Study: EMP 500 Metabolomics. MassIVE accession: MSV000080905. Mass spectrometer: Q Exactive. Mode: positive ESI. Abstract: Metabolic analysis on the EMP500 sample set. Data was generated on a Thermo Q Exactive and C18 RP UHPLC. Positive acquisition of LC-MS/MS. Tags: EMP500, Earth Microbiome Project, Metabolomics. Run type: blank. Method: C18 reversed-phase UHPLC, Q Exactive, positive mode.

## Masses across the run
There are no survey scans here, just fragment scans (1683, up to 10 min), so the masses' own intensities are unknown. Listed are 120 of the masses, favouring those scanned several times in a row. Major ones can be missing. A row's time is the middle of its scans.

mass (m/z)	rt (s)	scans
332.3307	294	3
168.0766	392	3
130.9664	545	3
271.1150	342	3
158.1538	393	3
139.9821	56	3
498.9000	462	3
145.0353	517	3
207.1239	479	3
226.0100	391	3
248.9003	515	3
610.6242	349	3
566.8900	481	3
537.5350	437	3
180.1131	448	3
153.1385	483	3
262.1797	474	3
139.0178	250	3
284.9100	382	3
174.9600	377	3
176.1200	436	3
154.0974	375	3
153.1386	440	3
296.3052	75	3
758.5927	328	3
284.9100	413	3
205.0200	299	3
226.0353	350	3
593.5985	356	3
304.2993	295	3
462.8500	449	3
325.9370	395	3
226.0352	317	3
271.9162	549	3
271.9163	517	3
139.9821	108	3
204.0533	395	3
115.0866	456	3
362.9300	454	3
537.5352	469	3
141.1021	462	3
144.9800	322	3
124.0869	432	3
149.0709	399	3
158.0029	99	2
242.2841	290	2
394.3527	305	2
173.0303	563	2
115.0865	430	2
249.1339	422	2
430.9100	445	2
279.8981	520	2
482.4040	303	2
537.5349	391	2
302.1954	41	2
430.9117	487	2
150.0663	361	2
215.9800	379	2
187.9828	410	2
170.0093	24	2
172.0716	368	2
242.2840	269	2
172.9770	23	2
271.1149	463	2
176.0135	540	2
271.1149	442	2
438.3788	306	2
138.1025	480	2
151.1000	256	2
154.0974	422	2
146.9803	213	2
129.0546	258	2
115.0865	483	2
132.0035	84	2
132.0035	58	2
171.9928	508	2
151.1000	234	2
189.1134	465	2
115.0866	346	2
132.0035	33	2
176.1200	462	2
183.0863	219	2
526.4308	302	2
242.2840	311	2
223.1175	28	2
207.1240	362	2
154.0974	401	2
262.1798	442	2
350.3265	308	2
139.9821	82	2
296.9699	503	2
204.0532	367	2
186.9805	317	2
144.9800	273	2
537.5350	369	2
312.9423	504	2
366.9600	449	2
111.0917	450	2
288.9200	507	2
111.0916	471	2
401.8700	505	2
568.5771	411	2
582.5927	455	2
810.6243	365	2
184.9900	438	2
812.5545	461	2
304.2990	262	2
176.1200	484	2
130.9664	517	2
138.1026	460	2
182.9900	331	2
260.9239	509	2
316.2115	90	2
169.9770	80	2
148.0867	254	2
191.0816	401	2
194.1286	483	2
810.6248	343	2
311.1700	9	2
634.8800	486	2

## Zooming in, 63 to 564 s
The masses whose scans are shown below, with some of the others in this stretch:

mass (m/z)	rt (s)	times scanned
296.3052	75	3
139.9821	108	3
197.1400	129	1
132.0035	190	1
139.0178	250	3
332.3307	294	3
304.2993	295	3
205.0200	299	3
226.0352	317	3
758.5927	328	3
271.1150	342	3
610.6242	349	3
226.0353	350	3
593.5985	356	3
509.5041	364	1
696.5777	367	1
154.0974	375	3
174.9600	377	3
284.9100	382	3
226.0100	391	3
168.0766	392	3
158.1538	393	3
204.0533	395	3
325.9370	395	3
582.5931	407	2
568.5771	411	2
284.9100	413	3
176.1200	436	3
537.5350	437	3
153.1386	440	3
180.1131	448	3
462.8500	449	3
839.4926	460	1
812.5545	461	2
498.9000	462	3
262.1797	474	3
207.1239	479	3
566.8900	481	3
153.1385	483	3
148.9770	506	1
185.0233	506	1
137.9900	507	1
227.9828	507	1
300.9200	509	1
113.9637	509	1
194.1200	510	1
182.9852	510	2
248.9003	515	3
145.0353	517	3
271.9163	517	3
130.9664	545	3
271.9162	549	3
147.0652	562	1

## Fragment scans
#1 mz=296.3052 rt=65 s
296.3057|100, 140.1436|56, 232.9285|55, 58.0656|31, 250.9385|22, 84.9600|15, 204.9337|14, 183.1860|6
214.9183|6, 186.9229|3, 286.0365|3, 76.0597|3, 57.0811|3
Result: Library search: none. No formula scored well. By mass alone: 140.1436 C9H18N+, 58.0656 C3H8N+.

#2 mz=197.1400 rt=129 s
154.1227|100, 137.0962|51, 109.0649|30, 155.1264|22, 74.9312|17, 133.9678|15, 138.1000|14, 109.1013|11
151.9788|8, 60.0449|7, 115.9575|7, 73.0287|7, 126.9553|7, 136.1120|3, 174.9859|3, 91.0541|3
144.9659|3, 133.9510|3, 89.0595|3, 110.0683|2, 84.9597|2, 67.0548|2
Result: Ion C9H17N4O+, likely [M+H]+ of C9H16N4O; structure open.

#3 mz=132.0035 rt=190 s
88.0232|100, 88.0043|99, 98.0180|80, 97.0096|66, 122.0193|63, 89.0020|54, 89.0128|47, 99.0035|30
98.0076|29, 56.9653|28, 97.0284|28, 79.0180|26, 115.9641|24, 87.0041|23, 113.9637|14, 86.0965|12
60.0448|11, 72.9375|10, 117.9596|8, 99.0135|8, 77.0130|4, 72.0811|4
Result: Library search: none. No formula scored well.

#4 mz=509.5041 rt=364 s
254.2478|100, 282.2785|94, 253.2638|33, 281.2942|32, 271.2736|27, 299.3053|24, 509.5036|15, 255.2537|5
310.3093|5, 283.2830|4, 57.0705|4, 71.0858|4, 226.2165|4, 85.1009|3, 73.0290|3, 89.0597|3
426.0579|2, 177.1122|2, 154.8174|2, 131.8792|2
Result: Likely N-[2-(tetradecanoylamino)ethyl]hexadecanamide, CCCCCCCCCCCCCCCC(=O)NCCNC(=O)CCCCCCCCCCCCC or a close isomer (C32H64N2O2, [M+H]+).
Peak assignments:
  m/z 57.0705 C4H9+
  m/z 71.0858 C5H11+
  m/z 253.2638 C16H33N2+
  m/z 254.2478 C16H32NO+
  m/z 271.2736 C16H35N2O+
  m/z 281.2942 C18H37N2+
  m/z 282.2785 C18H36NO+
  m/z 299.3053 C18H39N2O+
  m/z 310.3093 C20H40NO+ (C12H25NO lost)
  m/z 509.5036 precursor

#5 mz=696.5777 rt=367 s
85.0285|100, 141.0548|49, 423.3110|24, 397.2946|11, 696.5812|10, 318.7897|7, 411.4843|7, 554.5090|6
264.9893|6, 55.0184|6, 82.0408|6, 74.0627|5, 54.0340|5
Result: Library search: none. No formula scored well. By mass alone: 85.0285 C4H5O2+, 55.0184 C3H3O+.

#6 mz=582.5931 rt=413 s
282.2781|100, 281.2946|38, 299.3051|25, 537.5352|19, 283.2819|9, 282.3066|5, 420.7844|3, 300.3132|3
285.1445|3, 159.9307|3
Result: [M+NH4]+ of C36H72N2O2; a weak lead is N-[2-(hexadecanoylamino)ethyl]octadecanamide, CCCCCCCCCCCCCCCCCC(=O)NCCNC(=O)CCCCCCCCCCCCCCC or something close to it.
Peak assignments:
  m/z 281.2946 C18H37N2+
  m/z 282.2781 C18H36NO+
  m/z 299.3051 C18H39N2O+
  m/z 537.5352 C34H69N2O2+ (C2H7N lost)
Candidates for C36H72N2O2 [M+NH4]+, with the chance of each:
  N-[2-(hexadecanoylamino)ethyl]octadecanamide, CCCCCCCCCCCCCCCCCC(=O)NCCNC(=O)CCCCCCCCCCCCCCC: 41%
  not listed: 59%

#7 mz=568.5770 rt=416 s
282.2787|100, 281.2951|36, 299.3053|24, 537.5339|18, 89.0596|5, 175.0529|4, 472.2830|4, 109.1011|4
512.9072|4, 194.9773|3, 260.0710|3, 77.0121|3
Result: [M+NH4]+ of C35H70N2O2; a weak lead is N-[2-(hexadecanoylamino)ethyl]heptadecanamide, CCCCCCCCCCCCCCCCC(=O)NCCNC(=O)CCCCCCCCCCCCCCC or something close to it.
Peak assignments:
  m/z 281.2951 C18H37N2+
  m/z 282.2787 C18H36NO+
  m/z 299.3053 C18H39N2O+
  m/z 537.5339 C34H69N2O2+ (CH5N lost)

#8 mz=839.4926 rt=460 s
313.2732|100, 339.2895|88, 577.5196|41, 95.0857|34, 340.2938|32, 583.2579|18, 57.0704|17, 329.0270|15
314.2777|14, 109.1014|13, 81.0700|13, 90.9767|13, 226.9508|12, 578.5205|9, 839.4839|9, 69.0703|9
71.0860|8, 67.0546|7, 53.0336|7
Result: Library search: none. No formula scored well. By mass alone: 109.1014 C8H13+, 95.0857 C7H11+, 81.0700 C6H9+, 71.0860 C5H11+, 69.0703 C5H9+, 67.0546 C5H7+, 57.0704 C4H9+.

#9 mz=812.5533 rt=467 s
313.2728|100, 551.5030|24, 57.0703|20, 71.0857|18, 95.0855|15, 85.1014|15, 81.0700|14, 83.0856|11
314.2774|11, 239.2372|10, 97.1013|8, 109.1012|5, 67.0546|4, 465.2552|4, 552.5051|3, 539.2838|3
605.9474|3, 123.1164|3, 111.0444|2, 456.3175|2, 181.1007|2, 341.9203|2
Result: SQDG 16:0_16:0, C41H78O12S, [M+NH4]+; sulfoquinovosyldiacylglycerol by its class-specific fragments.
Peak assignments:
  m/z 57.0703 C4H9+
  m/z 67.0546 C5H7+
  m/z 71.0857 C5H11+
  m/z 81.0700 C6H9+
  m/z 83.0856 C6H11+
  m/z 85.1014 C6H13+
  m/z 95.0855 C7H11+
  m/z 97.1013 C7H13+
  m/z 109.1012 C8H13+
  m/z 239.2372 C16H31O+
  m/z 313.2728 C19H37O3+
  m/z 551.5030 C35H67O4+

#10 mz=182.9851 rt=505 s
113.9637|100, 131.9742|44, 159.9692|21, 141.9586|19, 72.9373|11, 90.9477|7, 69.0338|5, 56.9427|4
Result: Reads as inorganic or metal-containing ion.

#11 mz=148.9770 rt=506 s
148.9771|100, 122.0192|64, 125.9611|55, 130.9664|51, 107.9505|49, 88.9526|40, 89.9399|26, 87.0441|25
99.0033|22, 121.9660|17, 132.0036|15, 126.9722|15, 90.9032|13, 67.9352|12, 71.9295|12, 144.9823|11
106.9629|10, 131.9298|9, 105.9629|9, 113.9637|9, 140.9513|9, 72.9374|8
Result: Reads as inorganic or metal-containing ion.

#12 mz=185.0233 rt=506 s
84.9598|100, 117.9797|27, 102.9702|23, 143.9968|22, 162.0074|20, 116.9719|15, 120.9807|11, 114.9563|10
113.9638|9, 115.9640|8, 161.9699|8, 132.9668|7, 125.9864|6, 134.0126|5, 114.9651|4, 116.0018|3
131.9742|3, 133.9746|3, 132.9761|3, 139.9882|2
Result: Reads as inorganic or metal-containing ion.

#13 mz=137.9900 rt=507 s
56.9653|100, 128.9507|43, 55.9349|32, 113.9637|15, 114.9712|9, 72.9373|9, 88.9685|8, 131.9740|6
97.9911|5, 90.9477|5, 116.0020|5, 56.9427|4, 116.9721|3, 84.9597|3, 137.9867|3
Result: Reads as inorganic or metal-containing ion.

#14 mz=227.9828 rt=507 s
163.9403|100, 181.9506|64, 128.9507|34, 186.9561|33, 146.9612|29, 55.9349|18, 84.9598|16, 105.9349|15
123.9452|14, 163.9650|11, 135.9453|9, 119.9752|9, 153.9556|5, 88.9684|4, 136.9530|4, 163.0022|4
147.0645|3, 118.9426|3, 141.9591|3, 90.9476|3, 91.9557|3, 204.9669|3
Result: Reads as inorganic or metal-containing ion.

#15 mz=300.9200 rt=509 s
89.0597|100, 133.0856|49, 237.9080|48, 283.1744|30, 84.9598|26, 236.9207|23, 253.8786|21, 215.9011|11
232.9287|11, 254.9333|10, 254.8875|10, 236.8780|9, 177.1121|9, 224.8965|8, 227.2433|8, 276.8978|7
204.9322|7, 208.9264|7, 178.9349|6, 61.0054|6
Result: Reads as inorganic or metal-containing ion.

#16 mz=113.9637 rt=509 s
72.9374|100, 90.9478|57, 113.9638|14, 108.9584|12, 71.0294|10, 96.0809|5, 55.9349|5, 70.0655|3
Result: Reads as iron adduct ion (FeC2H4NO+).

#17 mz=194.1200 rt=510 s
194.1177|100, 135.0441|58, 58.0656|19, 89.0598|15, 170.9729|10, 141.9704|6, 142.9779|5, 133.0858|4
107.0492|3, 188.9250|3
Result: Ion C11H16NO2+, likely [M+H]+ of C11H15NO2; structure open.
Peak assignments:
  m/z 58.0656 C3H8N+ (C8H8O2 lost)
  m/z 107.0492 C7H7O+ (C4H9NO lost)
  m/z 135.0441 C8H7O2+ (C3H9N lost)
  m/z 194.1177 precursor
Candidates for C11H15NO2 [M+H]+, with the chance of each:
  Butyl 4-aminobenzoate, CCCCOC(=O)c1ccc(N)cc1: 20%
  pentyl pyridine-4-carboxylate, CCCCCOC(=O)c1ccncc1: 4%
  not listed: 76%

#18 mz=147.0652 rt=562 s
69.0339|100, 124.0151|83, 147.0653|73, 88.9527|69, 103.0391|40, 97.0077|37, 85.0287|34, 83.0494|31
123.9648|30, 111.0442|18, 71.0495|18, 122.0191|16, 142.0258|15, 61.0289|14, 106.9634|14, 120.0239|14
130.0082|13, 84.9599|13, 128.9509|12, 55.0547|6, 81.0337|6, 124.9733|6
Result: Ion formula C6H11O4+; adduct and structure open.

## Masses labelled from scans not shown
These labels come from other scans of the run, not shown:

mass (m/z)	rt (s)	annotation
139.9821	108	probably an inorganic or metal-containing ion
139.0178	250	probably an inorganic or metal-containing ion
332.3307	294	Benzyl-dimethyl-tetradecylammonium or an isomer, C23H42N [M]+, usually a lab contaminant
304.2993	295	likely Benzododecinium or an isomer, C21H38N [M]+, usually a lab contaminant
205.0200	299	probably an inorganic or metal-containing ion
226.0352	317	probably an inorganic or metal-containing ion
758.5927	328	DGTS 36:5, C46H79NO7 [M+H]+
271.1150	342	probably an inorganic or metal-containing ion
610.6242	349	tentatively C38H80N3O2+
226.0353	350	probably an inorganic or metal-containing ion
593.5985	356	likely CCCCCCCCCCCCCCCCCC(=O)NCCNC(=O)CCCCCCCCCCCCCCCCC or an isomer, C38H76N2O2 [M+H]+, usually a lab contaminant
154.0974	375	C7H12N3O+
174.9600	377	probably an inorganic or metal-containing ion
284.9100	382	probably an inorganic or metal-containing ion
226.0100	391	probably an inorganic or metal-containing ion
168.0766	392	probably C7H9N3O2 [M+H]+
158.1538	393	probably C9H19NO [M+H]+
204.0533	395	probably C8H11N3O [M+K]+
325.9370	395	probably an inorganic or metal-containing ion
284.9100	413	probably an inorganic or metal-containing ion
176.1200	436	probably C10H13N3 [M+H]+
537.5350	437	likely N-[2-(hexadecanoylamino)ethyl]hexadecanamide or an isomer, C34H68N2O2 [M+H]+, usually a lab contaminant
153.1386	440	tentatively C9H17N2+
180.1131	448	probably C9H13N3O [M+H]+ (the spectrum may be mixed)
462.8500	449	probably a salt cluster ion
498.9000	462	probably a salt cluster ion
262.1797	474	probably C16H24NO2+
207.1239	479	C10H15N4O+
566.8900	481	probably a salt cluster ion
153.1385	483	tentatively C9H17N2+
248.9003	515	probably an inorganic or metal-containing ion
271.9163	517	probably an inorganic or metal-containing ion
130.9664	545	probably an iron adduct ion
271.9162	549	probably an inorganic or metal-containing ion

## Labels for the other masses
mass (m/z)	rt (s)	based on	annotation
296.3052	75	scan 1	not assigned
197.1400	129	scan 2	probably C9H16N4O [M+H]+
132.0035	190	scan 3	not assigned
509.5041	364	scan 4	likely N-[2-(tetradecanoylamino)ethyl]hexadecanamide or an isomer, C32H64N2O2 [M+H]+, usually a lab contaminant
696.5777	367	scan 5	not assigned
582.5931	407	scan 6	tentatively N-[2-(hexadecanoylamino)ethyl]octadecanamide or an isomer, C36H72N2O2 [M+NH4]+, usually a lab contaminant
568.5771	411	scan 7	tentatively N-[2-(hexadecanoylamino)ethyl]heptadecanamide or an isomer, C35H70N2O2 [M+NH4]+, usually a lab contaminant
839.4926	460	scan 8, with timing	probably [M+2Na-H]+ of the molecule that gives 812.5545 (SQDG 16:0_16:0)
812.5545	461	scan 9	SQDG 16:0_16:0, C41H78O12S [M+NH4]+
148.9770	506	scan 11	probably an inorganic or metal-containing ion
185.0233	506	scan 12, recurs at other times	probably an inorganic or metal-containing ion (perhaps background, or a peak's tail)
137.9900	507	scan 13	probably an inorganic or metal-containing ion
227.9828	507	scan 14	probably an inorganic or metal-containing ion
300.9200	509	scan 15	probably an inorganic or metal-containing ion
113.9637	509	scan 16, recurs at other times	probably an iron adduct ion (perhaps background, or a peak's tail)
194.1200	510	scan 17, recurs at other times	probably C11H15NO2 [M+H]+ (perhaps background, or a peak's tail)
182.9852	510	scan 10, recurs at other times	probably an inorganic or metal-containing ion (perhaps background, or a peak's tail)
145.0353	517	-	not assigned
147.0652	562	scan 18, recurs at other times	probably C6H11O4+ (perhaps background, or a peak's tail)

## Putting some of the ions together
- At 461 s, 2 masses probably come from one molecule, SQDG 16:0_16:0 (C41H78O12S): 812.5545 [M+NH4]+ and 839.4926 [M+2Na-H]+.